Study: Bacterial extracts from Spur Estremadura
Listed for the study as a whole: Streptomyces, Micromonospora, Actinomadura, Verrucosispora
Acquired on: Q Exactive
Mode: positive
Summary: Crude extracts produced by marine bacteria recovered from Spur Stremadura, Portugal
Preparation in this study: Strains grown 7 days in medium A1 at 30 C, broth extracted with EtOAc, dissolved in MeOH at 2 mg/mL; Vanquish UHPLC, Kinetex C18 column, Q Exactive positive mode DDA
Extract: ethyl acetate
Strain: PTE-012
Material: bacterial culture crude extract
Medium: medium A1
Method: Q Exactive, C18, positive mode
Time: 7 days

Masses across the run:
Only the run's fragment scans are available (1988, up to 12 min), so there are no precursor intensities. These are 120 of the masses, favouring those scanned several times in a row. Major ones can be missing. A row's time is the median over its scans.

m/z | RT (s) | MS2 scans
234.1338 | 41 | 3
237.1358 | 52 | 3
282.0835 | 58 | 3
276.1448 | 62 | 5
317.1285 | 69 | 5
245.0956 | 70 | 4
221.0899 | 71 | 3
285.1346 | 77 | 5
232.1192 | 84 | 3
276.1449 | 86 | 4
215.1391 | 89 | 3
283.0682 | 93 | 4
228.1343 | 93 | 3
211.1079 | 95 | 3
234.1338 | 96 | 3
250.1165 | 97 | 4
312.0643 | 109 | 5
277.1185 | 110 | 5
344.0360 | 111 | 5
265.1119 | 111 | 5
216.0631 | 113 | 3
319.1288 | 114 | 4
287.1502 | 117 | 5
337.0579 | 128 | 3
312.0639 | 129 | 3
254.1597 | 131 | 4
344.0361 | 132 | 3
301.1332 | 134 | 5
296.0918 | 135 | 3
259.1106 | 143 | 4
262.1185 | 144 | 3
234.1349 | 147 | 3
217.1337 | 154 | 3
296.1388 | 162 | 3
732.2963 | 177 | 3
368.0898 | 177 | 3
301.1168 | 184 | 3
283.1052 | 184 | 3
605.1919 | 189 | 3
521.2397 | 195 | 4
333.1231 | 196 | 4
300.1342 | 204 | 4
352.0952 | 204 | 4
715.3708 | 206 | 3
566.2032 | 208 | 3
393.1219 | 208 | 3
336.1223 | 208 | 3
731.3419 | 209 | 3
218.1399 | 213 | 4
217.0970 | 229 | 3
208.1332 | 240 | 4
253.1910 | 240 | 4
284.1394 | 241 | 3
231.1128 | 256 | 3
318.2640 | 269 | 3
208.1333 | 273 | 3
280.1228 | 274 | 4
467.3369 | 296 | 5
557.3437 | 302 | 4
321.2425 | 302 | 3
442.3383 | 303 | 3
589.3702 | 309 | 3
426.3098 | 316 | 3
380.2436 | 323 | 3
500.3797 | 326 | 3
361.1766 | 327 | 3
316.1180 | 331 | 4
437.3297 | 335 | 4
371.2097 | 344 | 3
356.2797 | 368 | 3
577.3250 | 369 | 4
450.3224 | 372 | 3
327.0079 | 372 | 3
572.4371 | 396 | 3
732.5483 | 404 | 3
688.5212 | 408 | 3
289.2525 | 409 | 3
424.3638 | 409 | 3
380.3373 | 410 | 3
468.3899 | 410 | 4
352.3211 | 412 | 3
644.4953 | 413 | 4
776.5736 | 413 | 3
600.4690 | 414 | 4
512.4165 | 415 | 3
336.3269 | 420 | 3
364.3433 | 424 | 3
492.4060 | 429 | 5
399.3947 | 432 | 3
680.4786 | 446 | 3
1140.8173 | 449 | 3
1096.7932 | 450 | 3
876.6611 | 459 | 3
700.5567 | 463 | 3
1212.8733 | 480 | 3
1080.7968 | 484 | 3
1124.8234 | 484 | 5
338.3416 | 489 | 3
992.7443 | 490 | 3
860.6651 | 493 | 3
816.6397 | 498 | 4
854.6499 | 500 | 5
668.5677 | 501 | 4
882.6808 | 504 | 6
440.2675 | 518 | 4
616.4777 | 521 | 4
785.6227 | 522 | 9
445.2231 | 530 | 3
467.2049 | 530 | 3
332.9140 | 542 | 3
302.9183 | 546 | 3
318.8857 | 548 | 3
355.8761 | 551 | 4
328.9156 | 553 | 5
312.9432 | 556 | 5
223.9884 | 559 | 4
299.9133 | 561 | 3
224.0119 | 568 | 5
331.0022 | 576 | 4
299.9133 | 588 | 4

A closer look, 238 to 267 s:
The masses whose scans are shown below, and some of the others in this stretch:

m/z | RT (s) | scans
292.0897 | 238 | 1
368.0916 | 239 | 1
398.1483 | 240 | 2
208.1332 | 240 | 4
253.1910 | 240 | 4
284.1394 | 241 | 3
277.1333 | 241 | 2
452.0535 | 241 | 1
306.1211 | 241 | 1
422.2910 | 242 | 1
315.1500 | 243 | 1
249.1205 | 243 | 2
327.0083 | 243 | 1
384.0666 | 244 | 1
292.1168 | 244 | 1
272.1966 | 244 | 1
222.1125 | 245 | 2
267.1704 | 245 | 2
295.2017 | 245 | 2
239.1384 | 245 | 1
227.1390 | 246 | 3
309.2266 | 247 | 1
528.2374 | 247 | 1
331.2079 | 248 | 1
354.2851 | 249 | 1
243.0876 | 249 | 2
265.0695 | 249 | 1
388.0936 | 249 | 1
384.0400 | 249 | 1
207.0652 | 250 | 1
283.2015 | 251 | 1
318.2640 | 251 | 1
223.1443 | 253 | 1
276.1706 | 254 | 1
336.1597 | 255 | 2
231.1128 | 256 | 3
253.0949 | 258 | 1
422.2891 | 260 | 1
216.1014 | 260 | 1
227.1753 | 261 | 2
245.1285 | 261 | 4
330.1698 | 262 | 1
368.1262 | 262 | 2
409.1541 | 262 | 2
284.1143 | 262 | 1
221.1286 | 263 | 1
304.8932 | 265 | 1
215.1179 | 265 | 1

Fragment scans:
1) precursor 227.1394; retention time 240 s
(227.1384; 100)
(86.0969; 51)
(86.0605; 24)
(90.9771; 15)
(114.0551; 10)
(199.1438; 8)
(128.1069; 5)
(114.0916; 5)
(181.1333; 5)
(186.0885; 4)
Tentatively cyclo(L-Leu-L-4-Hyp), CC(C)CC1NC(=O)C2CC(O)CN2C1=O or a related isomer (C11H18N2O3, [M+H]+). Likely class: Carboxylic acids and derivatives.
Assigned peaks:
86.0605 = C4H8NO+ (C7H11NO2 lost)
86.0969 = C5H12N+ (C6H7NO3 lost)
114.0551 = C5H8NO2+ (C6H11NO lost)
114.0916 = C6H12NO+ (C5H7NO2 lost)
128.1069 = C7H14NO+ (C4H5NO2 lost)
181.1333 = C10H17N2O+ (CH2O2 lost)
199.1438 = C10H19N2O2+ (CO lost)
227.1384 = C11H19N2O3+ (precursor)

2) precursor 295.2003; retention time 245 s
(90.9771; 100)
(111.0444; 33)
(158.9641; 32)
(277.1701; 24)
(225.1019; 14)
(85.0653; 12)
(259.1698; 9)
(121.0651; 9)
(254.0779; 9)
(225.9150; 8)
Small ions: 121.0651 C8H9O+, 111.0444 C6H7O2+, 85.0653 C5H9O+.

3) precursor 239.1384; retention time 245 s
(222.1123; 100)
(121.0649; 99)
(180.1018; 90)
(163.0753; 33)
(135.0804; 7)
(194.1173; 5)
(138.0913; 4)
Likely formula C12H18N2O3 ([M+H]+, ion C12H19N2O3+).
Assigned peaks:
121.0649 = C8H9O+ (C4H10N2O2 lost)
135.0804 = C9H11O+ (C3H8N2O2 lost)
138.0913 = C8H12NO+ (C4H7NO2 lost)
163.0753 = C10H11O2+ (C2H8N2O lost)
180.1018 = C10H14NO2+ (C2H5NO lost)
194.1173 = C11H16NO2+ (CH3NO lost)
222.1123 = C12H16NO3+ (NH3 lost)

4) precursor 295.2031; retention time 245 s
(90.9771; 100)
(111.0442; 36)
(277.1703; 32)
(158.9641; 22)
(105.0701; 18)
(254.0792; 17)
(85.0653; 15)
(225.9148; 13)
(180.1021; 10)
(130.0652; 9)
Small ions: 105.0701 C8H9+, 85.0653 C5H9O+.

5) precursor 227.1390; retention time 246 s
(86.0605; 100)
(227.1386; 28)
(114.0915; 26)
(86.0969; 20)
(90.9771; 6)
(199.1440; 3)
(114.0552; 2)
Ion formula C11H19N2O3+; adduct and structure open. Likely class: Carboxylic acids and derivatives. This scan alone may not settle the call.
Assigned peaks:
86.0605 = C4H8NO+ (C7H11NO2 lost)
86.0969 = C5H12N+ (C6H7NO3 lost)
114.0915 = C6H12NO+ (C5H7NO2 lost)
227.1386 = C11H19N2O3+ (precursor)

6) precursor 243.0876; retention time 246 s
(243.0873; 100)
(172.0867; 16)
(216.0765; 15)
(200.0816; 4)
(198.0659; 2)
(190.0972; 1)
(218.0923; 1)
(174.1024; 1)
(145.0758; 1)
[M+H]+, C12H10N4O2, Cc1cc2nc3nc(O)nc(O)c3nc2cc1C, lumichrome [level 2]. (Organoheterocyclic compounds / Pteridines and derivatives).
Assigned peaks:
172.0867 = C10H10N3+ (C2HNO2 lost)
198.0659 = C11H8N3O+ (CH3NO lost)
200.0816 = C11H10N3O+ (HNCO lost)
216.0765 = C11H10N3O2+ (HCN lost)
243.0873 = C12H11N4O2+ (precursor)

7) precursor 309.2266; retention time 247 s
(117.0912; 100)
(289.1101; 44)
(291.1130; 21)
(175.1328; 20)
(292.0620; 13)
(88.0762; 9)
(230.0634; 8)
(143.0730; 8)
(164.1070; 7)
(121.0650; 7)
Likely formula C15H32O6 ([M+H]+, ion C15H33O6+). This scan alone may not settle the call.
Assigned peaks:
117.0912 = C6H13O2+ (C9H20O4 lost)
121.0650 = C8H9O+
175.1328 = C9H19O3+ (C6H14O3 lost)
Chance of each structure for C15H32O6 [M+H]+:
PPG (5), CC(O)COC(C)COC(C)COC(C)COC(C)CO (28%)
CC(O)COC(C)COCC(C)OCC(C)OCC(C)O (3%)
other (69%)

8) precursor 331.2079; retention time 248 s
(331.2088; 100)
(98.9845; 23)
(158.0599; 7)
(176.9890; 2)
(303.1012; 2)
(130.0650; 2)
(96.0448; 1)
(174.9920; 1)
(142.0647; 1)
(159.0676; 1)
Elutes with scan 7, and the two masses fit one molecule, C15H32O6, as [M+H]+ there and [M+Na]+ here. So this ion is probably C15H32NaO6+.

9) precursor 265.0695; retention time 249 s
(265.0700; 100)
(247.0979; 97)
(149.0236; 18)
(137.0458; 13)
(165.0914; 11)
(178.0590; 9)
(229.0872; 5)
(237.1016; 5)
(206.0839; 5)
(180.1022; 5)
Elutes with scan 6, and together they fit one molecule, C12H10N4O2, as [M+H]+ there and [M+Na]+ here. That would make the ion C12H10N4NaO2+.

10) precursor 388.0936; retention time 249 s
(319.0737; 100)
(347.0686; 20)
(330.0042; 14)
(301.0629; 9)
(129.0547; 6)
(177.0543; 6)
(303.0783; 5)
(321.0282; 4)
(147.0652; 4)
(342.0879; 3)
Formula candidates: C24H15NNaO3+ 0.44; C21H14N3O5+ 0.39.

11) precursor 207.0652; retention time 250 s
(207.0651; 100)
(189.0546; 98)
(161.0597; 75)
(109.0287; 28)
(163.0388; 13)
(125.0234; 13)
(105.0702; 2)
Likely formula C11H10O4 ([M+H]+, ion C11H11O4+).
Assigned peaks:
109.0287 = C6H5O2+ (C5H6O2 lost)
125.0234 = C6H5O3+ (C5H6O lost)
161.0597 = C10H9O2+ (CH2O2 lost)
163.0388 = C9H7O3+ (C2H4O lost)
189.0546 = C11H9O3+ (H2O lost)
207.0651 = C11H11O4+ (precursor)

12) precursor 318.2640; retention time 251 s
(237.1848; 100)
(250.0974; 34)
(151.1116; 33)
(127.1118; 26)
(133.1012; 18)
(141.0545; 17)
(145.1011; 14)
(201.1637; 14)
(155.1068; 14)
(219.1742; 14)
Likely formula C17H32O4 ([M+NH4]+, ion C17H36NO4+).
Assigned peaks:
127.1118 = C8H15O+ (C9H21NO3 lost)
133.1012 = C10H13+
141.0545 = C7H9O3+
145.1011 = C11H13+
151.1116 = C10H15O+
155.1068 = C9H15O2+
201.1637 = C15H21+
219.1742 = C15H23O+
237.1848 = C15H25O2+

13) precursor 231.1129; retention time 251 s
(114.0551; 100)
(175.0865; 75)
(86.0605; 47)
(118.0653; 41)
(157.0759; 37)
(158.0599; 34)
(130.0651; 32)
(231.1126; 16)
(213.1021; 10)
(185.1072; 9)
Ion formula C13H15N2O2+; adduct and structure open. Likely class: Indoles and derivatives.
Assigned peaks:
86.0605 = C4H8NO+ (C9H7NO lost)
114.0551 = C5H8NO2+ (C8H7N lost)
118.0653 = C8H8N+ (C5H7NO2 lost)
130.0651 = C9H8N+ (C4H7NO2 lost)
157.0759 = C10H9N2+ (C3H6O2 lost)
158.0599 = C10H8NO+ (C3H7NO lost)
175.0865 = C10H11N2O+ (C3H4O lost)
185.1072 = C12H13N2+ (CH2O2 lost)
213.1021 = C13H13N2O+ (H2O lost)
231.1126 = C13H15N2O2+ (precursor)

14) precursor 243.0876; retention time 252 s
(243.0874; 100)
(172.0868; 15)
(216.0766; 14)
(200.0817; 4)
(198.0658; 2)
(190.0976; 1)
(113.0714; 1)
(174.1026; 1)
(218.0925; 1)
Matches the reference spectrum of lumichrome. Formula C12H10N4O2, ion [M+H]+, structure Cc1cc2nc3nc(O)nc(O)c3nc2cc1C. Class: Organoheterocyclic compounds > Pteridines and derivatives.
Assigned peaks:
172.0868 = C10H10N3+ (C2HNO2 lost)
198.0658 = C11H8N3O+ (CH3NO lost)
200.0817 = C11H10N3O+ (HNCO lost)
216.0766 = C11H10N3O2+ (HCN lost)
243.0874 = C12H11N4O2+ (precursor)

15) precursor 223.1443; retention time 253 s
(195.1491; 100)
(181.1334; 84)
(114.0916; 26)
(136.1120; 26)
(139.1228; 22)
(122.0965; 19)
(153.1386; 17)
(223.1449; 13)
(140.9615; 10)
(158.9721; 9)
Ion formula probably C12H19N2O2+.
Assigned peaks:
114.0916 = C6H12NO+ (C6H7NO lost)
122.0965 = C8H12N+ (C4H7NO2 lost)
136.1120 = C9H14N+ (C3H5NO2 lost)
139.1228 = C8H15N2+ (C4H4O2 lost)
153.1386 = C9H17N2+ (C3H2O2 lost)
181.1334 = C10H17N2O+ (C2H2O lost)
195.1491 = C11H19N2O+ (CO lost)
223.1449 = C12H19N2O2+ (precursor)

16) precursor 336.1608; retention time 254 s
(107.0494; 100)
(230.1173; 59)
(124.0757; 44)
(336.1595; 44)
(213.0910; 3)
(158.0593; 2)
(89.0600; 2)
Likely formula C21H21NO3 ([M+H]+, ion C21H22NO3+).
Assigned peaks:
107.0494 = C7H7O+
124.0757 = C7H10NO+
230.1173 = C14H16NO2+ (C7H6O lost)
336.1595 = C21H22NO3+ (precursor)
Chance of each structure for C21H21NO3 [M+H]+:
2-[[bis[(2-hydroxyphenyl)methyl]amino]methyl]phenol, Oc1ccccc1CN(Cc1ccccc1O)Cc1ccccc1O (47%)
other (53%)

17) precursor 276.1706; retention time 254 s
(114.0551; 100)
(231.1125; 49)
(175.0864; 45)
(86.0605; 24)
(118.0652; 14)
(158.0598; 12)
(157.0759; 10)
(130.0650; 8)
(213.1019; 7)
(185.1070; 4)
Ion formula probably C15H22N3O2+.
Assigned peaks:
86.0605 = C4H8NO+ (C11H14N2O lost)
114.0551 = C5H8NO2+ (C10H14N2 lost)
118.0652 = C8H8N+ (C7H14N2O2 lost)
130.0650 = C9H8N+ (C6H14N2O2 lost)
157.0759 = C10H9N2+ (C5H13NO2 lost)
158.0598 = C10H8NO+ (C5H14N2O lost)
175.0864 = C10H11N2O+ (C5H11NO lost)
185.1070 = C12H13N2+ (C3H9NO2 lost)
213.1019 = C13H13N2O+
231.1125 = C13H15N2O2+ (C2H7N lost)

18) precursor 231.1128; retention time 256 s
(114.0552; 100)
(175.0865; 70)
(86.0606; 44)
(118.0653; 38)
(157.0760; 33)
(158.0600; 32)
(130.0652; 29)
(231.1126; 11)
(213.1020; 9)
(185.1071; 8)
Ion formula C13H15N2O2+; adduct and structure open. Likely class: Indoles and derivatives.
Assigned peaks:
86.0606 = C4H8NO+ (C9H7NO lost)
114.0552 = C5H8NO2+ (C8H7N lost)
118.0653 = C8H8N+ (C5H7NO2 lost)
130.0652 = C9H8N+ (C4H7NO2 lost)
157.0760 = C10H9N2+ (C3H6O2 lost)
158.0600 = C10H8NO+ (C3H7NO lost)
175.0865 = C10H11N2O+ (C3H4O lost)
185.1071 = C12H13N2+ (CH2O2 lost)
213.1020 = C13H13N2O+ (H2O lost)
231.1126 = C13H15N2O2+ (precursor)

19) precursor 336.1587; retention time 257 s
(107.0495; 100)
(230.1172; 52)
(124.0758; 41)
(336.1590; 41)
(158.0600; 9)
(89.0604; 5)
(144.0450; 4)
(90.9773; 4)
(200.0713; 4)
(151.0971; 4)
Likely formula C21H21NO3 ([M+H]+, ion C21H22NO3+).
Assigned peaks:
107.0495 = C7H7O+
124.0758 = C7H10NO+
144.0450 = C9H6NO+ (C12H16O2 lost)
158.0600 = C10H8NO+ (C11H14O2 lost)
200.0713 = C12H10NO2+ (C9H12O lost)
230.1172 = C14H16NO2+ (C7H6O lost)
336.1590 = C21H22NO3+ (precursor)
Chance of each structure for C21H21NO3 [M+H]+:
2-[[bis[(2-hydroxyphenyl)methyl]amino]methyl]phenol, Oc1ccccc1CN(Cc1ccccc1O)Cc1ccccc1O (47%)
other (53%)

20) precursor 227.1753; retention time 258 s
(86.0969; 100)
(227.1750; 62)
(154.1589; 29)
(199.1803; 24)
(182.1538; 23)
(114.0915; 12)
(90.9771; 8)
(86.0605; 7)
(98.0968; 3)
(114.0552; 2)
Tentatively Cyclo(L-leucyl-leucyl), CC(C)CC1NC(=O)C(CC(C)C)NC1=O or a related isomer (C12H22N2O2, [M+H]+). Likely class: Carboxylic acids and derivatives.
Assigned peaks:
86.0605 = C4H8NO+ (C8H15NO lost)
86.0969 = C5H12N+ (C7H11NO2 lost)
114.0915 = C6H12NO+ (C6H11NO lost)
154.1589 = C10H20N+ (C2H3NO2 lost)
182.1538 = C11H20NO+ (CH3NO lost)
199.1803 = C11H23N2O+ (CO lost)
227.1750 = C12H23N2O2+ (precursor)

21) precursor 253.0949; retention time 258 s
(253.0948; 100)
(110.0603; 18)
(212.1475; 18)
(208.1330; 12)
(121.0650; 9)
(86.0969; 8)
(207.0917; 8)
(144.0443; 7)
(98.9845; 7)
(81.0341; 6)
Ion formula C13H14N2NaO2+; adduct and structure open. This ion alone may not settle the call.

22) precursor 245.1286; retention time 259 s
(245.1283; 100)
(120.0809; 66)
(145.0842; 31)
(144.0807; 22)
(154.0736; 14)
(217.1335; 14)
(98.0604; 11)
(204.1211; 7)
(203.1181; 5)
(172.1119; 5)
[M+H]+ of C14H16N2O2; probably cyclo(L-Phe-D-Pro), O=C1NC(Cc2ccccc2)C(=O)N2CCCC12 or a near isomer. Likely class: Carboxylic acids and derivatives.
Assigned peaks:
98.0604 = C5H8NO+ (C9H9NO lost)
120.0809 = C8H10N+ (C6H7NO2 lost)
144.0807 = C10H10N+ (C4H7NO2 lost)
154.0736 = C7H10N2O2+•
172.1119 = C12H14N+ (C2H3NO2 lost)
203.1181 = C12H15N2O+ (C2H2O lost)
217.1335 = C13H17N2O+ (CO lost)
245.1283 = C14H17N2O2+ (precursor)

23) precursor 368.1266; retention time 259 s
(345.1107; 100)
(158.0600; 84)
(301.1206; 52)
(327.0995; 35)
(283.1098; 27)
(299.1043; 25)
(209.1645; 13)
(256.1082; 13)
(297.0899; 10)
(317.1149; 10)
Ion formula probably C19H23KNO4+. This ion alone may not settle the call.
Assigned peaks:
158.0600 = C10H8NO+
283.1098 = C16H20KO2+ (C3H3NO2 lost)
297.0899 = C16H18KO3+ (C3H5NO lost)
299.1043 = C16H20KO3+ (C3H3NO lost)
301.1206 = C16H22KO3+ (C3HNO lost)
327.0995 = C17H20KO4+ (C2H3N lost)

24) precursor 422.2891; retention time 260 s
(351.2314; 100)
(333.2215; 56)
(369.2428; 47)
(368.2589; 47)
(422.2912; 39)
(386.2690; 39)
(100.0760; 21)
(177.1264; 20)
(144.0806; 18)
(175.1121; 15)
Likely formula C24H39NO5 ([M+H]+, ion C24H40NO5+). Likely class: Steroids and steroid derivatives.
Assigned peaks:
100.0760 = C5H10NO+
144.0806 = C10H10N+
175.1121 = C12H15O+
177.1264 = C12H17O+
333.2215 = C24H29O+
351.2314 = C24H31O2+
368.2589 = C24H34NO2+ (3 H2O lost)
369.2428 = C24H33O3+ (2 H2O + NH3 lost)
386.2690 = C24H36NO3+ (2 H2O lost)
422.2912 = C24H40NO5+ (precursor)

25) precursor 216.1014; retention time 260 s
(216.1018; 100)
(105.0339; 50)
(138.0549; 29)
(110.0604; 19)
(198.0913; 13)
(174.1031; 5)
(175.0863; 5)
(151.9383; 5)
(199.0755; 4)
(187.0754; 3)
Likely formula C13H13NO2 ([M+H]+, ion C13H14NO2+).
Assigned peaks:
105.0339 = C7H5O+ (C6H9NO lost)
110.0604 = C6H8NO+ (C7H6O lost)
138.0549 = C7H8NO2+ (C6H6 lost)
174.1031 = C12H14O+•
187.0754 = C12H11O2+ (CH3N lost)
198.0913 = C13H12NO+ (H2O lost)
199.0755 = C13H11O2+ (NH3 lost)
216.1018 = C13H14NO2+ (precursor)
Chance of each structure for C13H13NO2 [M+H]+:
5-phenacyl-2,3-dihydro-1H-pyridin-6-one, O=C1NCCC=C1CC(=O)c1ccccc1 (50%)
3-benzoyl-1-ethenylpyrrolidin-2-one, C=CN1CCC(C(=O)c2ccccc2)C1=O (6%)
other (44%)

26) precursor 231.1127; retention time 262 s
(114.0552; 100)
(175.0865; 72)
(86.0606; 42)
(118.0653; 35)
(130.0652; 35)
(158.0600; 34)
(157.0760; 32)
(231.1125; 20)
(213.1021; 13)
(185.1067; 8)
Ion formula C13H15N2O2+; adduct and structure open. Likely class: Indoles and derivatives.
Assigned peaks:
86.0606 = C4H8NO+ (C9H7NO lost)
114.0552 = C5H8NO2+ (C8H7N lost)
118.0653 = C8H8N+ (C5H7NO2 lost)
130.0652 = C9H8N+ (C4H7NO2 lost)
157.0760 = C10H9N2+ (C3H6O2 lost)
158.0600 = C10H8NO+ (C3H7NO lost)
175.0865 = C10H11N2O+ (C3H4O lost)
185.1067 = C12H13N2+ (CH2O2 lost)
213.1021 = C13H13N2O+ (H2O lost)
231.1125 = C13H15N2O2+ (precursor)

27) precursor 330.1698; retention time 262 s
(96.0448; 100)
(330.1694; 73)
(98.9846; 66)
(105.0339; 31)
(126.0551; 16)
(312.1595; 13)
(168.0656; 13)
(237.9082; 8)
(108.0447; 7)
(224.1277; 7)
Ion formula C19H24NO4+; adduct and structure open.
Assigned peaks:
96.0448 = C5H6NO+
105.0339 = C7H5O+
108.0447 = C6H6NO+
126.0551 = C6H8NO2+
168.0656 = C8H10NO3+ (C11H14O lost)
224.1277 = C12H18NO3+ (C7H6O lost)
312.1595 = C19H22NO3+ (H2O lost)
330.1694 = C19H24NO4+ (precursor)

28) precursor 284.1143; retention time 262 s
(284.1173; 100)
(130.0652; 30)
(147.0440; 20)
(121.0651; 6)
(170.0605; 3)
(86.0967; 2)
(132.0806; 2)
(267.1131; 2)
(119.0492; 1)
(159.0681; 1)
Small ions: 132.0806 C9H10N+, 130.0652 C9H8N+, 121.0651 C8H9O+, 86.0967 C5H12N+. Commonly read as 130.0652 (indole methylene), though other structures fit. Formula candidates: C13H18NO6+ 0.10.

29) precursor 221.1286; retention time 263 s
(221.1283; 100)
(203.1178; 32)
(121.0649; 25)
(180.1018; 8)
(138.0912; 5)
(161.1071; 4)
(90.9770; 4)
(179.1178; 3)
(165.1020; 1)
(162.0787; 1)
Likely formula C12H16N2O2 ([M+H]+, ion C12H17N2O2+).
Assigned peaks:
121.0649 = C8H9O+ (C4H8N2O lost)
138.0912 = C8H12NO+ (C4H5NO lost)
161.1071 = C10H13N2+ (C2H4O2 lost)
179.1178 = C10H15N2O+ (C2H2O lost)
180.1018 = C10H14NO2+ (C2H3N lost)
203.1178 = C12H15N2O+ (H2O lost)
221.1283 = C12H17N2O2+ (precursor)

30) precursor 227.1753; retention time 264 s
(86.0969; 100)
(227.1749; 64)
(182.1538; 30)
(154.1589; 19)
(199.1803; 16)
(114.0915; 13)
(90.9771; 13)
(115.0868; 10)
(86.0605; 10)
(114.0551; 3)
Likely formula C12H22N2O2 ([M+H]+, ion C12H23N2O2+). Likely class: Carboxylic acids and derivatives.
Assigned peaks:
86.0605 = C4H8NO+ (C8H15NO lost)
86.0969 = C5H12N+ (C7H11NO2 lost)
114.0915 = C6H12NO+ (C6H11NO lost)
115.0868 = C5H11N2O+ (C7H12O lost)
154.1589 = C10H20N+ (C2H3NO2 lost)
182.1538 = C11H20NO+ (CH3NO lost)
199.1803 = C11H23N2O+ (CO lost)
227.1749 = C12H23N2O2+ (precursor)
Chance of each structure for C12H22N2O2 [M+H]+:
Cyclo(L-leucyl-leucyl), CC(C)CC1NC(=O)C(CC(C)C)NC1=O (44%)
Cyclo-(Leu-Ile), CCC(C)C1N=C(O)C(CC(C)C)N=C1O (10%)
cyclo(L-isoleucyl-isoleucyl), CCC(C)C1NC(=O)C(C(C)CC)NC1=O (6%)
other (40%)

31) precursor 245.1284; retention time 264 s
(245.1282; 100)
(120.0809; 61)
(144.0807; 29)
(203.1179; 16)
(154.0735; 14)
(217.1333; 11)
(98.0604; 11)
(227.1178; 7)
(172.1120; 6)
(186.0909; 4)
Ion formula C14H17N2O2+; adduct and structure open. Likely class: Carboxylic acids and derivatives.
Assigned peaks:
98.0604 = C5H8NO+ (C9H9NO lost)
120.0809 = C8H10N+ (C6H7NO2 lost)
144.0807 = C10H10N+ (C4H7NO2 lost)
154.0735 = C7H10N2O2+•
172.1120 = C12H14N+ (C2H3NO2 lost)
186.0909 = C12H12NO+ (C2H5NO lost)
203.1179 = C12H15N2O+ (C2H2O lost)
217.1333 = C13H17N2O+ (CO lost)
227.1178 = C14H15N2O+ (H2O lost)
245.1282 = C14H17N2O2+ (precursor)

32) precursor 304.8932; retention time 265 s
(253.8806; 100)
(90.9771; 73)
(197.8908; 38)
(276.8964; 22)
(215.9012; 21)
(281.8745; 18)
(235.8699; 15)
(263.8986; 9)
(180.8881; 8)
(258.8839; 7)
Likely inorganic or metal-containing ion.

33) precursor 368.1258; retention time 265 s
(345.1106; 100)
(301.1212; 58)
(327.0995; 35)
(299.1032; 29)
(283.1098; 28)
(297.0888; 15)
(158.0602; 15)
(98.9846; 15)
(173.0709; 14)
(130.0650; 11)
Ion formula probably C19H23KNO4+. This ion alone may not settle the call.
Assigned peaks:
98.9846 = C2H4KO2+
130.0650 = C9H8N+
158.0602 = C10H8NO+
283.1098 = C16H20KO2+ (C3H3NO2 lost)
297.0888 = C16H18KO3+ (C3H5NO lost)
299.1032 = C16H20KO3+ (C3H3NO lost)
301.1212 = C16H22KO3+ (C3HNO lost)
327.0995 = C17H20KO4+ (C2H3N lost)

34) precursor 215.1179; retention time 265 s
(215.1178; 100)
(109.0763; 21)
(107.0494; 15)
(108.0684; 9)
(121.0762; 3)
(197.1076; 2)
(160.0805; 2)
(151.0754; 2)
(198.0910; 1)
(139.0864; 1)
Likely formula C13H14N2O ([M+H]+, ion C13H15N2O+).
Assigned peaks:
107.0494 = C7H7O+ (C6H8N2 lost)
108.0684 = C6H8N2+•
109.0763 = C6H9N2+ (C7H6O lost)
121.0762 = C7H9N2+ (C6H6O lost)
139.0864 = C7H11N2O+ (C6H4 lost)
197.1076 = C13H13N2+ (H2O lost)
198.0910 = C13H12NO+ (NH3 lost)
215.1178 = C13H15N2O+ (precursor)

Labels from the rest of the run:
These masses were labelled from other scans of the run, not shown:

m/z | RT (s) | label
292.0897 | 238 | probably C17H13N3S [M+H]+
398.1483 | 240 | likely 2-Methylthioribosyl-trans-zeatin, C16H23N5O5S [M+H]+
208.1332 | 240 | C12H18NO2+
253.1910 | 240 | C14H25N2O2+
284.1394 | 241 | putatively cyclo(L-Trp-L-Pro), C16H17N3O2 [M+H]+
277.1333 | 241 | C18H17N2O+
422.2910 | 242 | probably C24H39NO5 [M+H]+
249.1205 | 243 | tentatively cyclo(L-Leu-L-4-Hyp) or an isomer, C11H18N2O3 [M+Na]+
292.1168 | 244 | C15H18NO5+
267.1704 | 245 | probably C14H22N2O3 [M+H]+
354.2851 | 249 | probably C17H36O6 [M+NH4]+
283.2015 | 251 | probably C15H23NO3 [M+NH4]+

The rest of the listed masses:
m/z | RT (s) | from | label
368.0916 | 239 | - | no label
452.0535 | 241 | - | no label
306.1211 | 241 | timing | probably [M+Na]+ of the molecule that gives 284.1394 (putatively cyclo(L-Trp-L-Pro))
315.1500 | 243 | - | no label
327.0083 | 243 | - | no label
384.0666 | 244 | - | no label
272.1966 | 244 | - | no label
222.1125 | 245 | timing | probably [M+H-NH3]+ of the molecule that gives 239.1384 (C12H18N2O3)
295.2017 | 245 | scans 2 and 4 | no label
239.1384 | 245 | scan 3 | probably C12H18N2O3 [M+H]+
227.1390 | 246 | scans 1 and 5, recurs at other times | tentatively cyclo(L-Leu-L-4-Hyp) or an isomer, C11H18N2O3 [M+H]+ (perhaps background, or a peak's tail)
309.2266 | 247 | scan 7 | probably C15H32O6 [M+H]+
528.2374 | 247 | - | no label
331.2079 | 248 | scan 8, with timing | probably [M+Na]+ of the molecule that gives 309.2266 (C15H32O6)
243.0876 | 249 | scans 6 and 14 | putatively lumichrome, C12H10N4O2 [M+H]+
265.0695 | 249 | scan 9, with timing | probably [M+Na]+ of the molecule that gives 243.0876 (putatively lumichrome)
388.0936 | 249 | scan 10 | no label
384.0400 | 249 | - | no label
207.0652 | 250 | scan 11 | probably C11H10O4 [M+H]+
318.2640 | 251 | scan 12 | probably C17H32O4 [M+NH4]+
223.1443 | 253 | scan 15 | tentatively C12H19N2O2+
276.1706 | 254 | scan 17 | tentatively C15H22N3O2+
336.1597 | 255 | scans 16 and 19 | probably C21H21NO3 [M+H]+
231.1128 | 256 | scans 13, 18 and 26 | C13H15N2O2+
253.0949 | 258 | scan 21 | probably C13H14N2NaO2+
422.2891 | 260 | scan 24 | probably C24H39NO5 [M+H]+
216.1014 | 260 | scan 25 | probably C13H13NO2 [M+H]+
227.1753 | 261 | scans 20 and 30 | tentatively Cyclo(L-leucyl-leucyl) or an isomer, C12H22N2O2 [M+H]+
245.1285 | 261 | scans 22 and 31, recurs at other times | likely cyclo(L-Phe-D-Pro) or an isomer, C14H16N2O2 [M+H]+ (perhaps background, or a peak's tail)
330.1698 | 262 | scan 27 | C19H24NO4+
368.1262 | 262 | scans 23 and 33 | tentatively C19H23KNO4+
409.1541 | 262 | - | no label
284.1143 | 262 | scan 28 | no label
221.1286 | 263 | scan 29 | probably C12H16N2O2 [M+H]+
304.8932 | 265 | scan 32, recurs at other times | probably an inorganic or metal-containing ion (perhaps background, or a peak's tail)
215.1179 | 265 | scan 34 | probably C13H14N2O [M+H]+

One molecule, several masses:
- At 241 s, 2 masses probably come from one molecule, putatively cyclo(L-Trp-L-Pro) (C16H17N3O2): 284.1394 [M+H]+ and 306.1211 [M+Na]+.
- At 245 s, 2 masses probably come from one molecule, C12H18N2O3: 239.1384 [M+H]+ and 222.1125 [M+H-NH3]+.
- At 247 s, 2 masses probably come from one molecule, C15H32O6: 309.2266 [M+H]+ and 331.2079 [M+Na]+.
- At 249 s, 2 masses probably come from one molecule, putatively lumichrome (C12H10N4O2): 243.0876 [M+H]+ and 265.0695 [M+Na]+.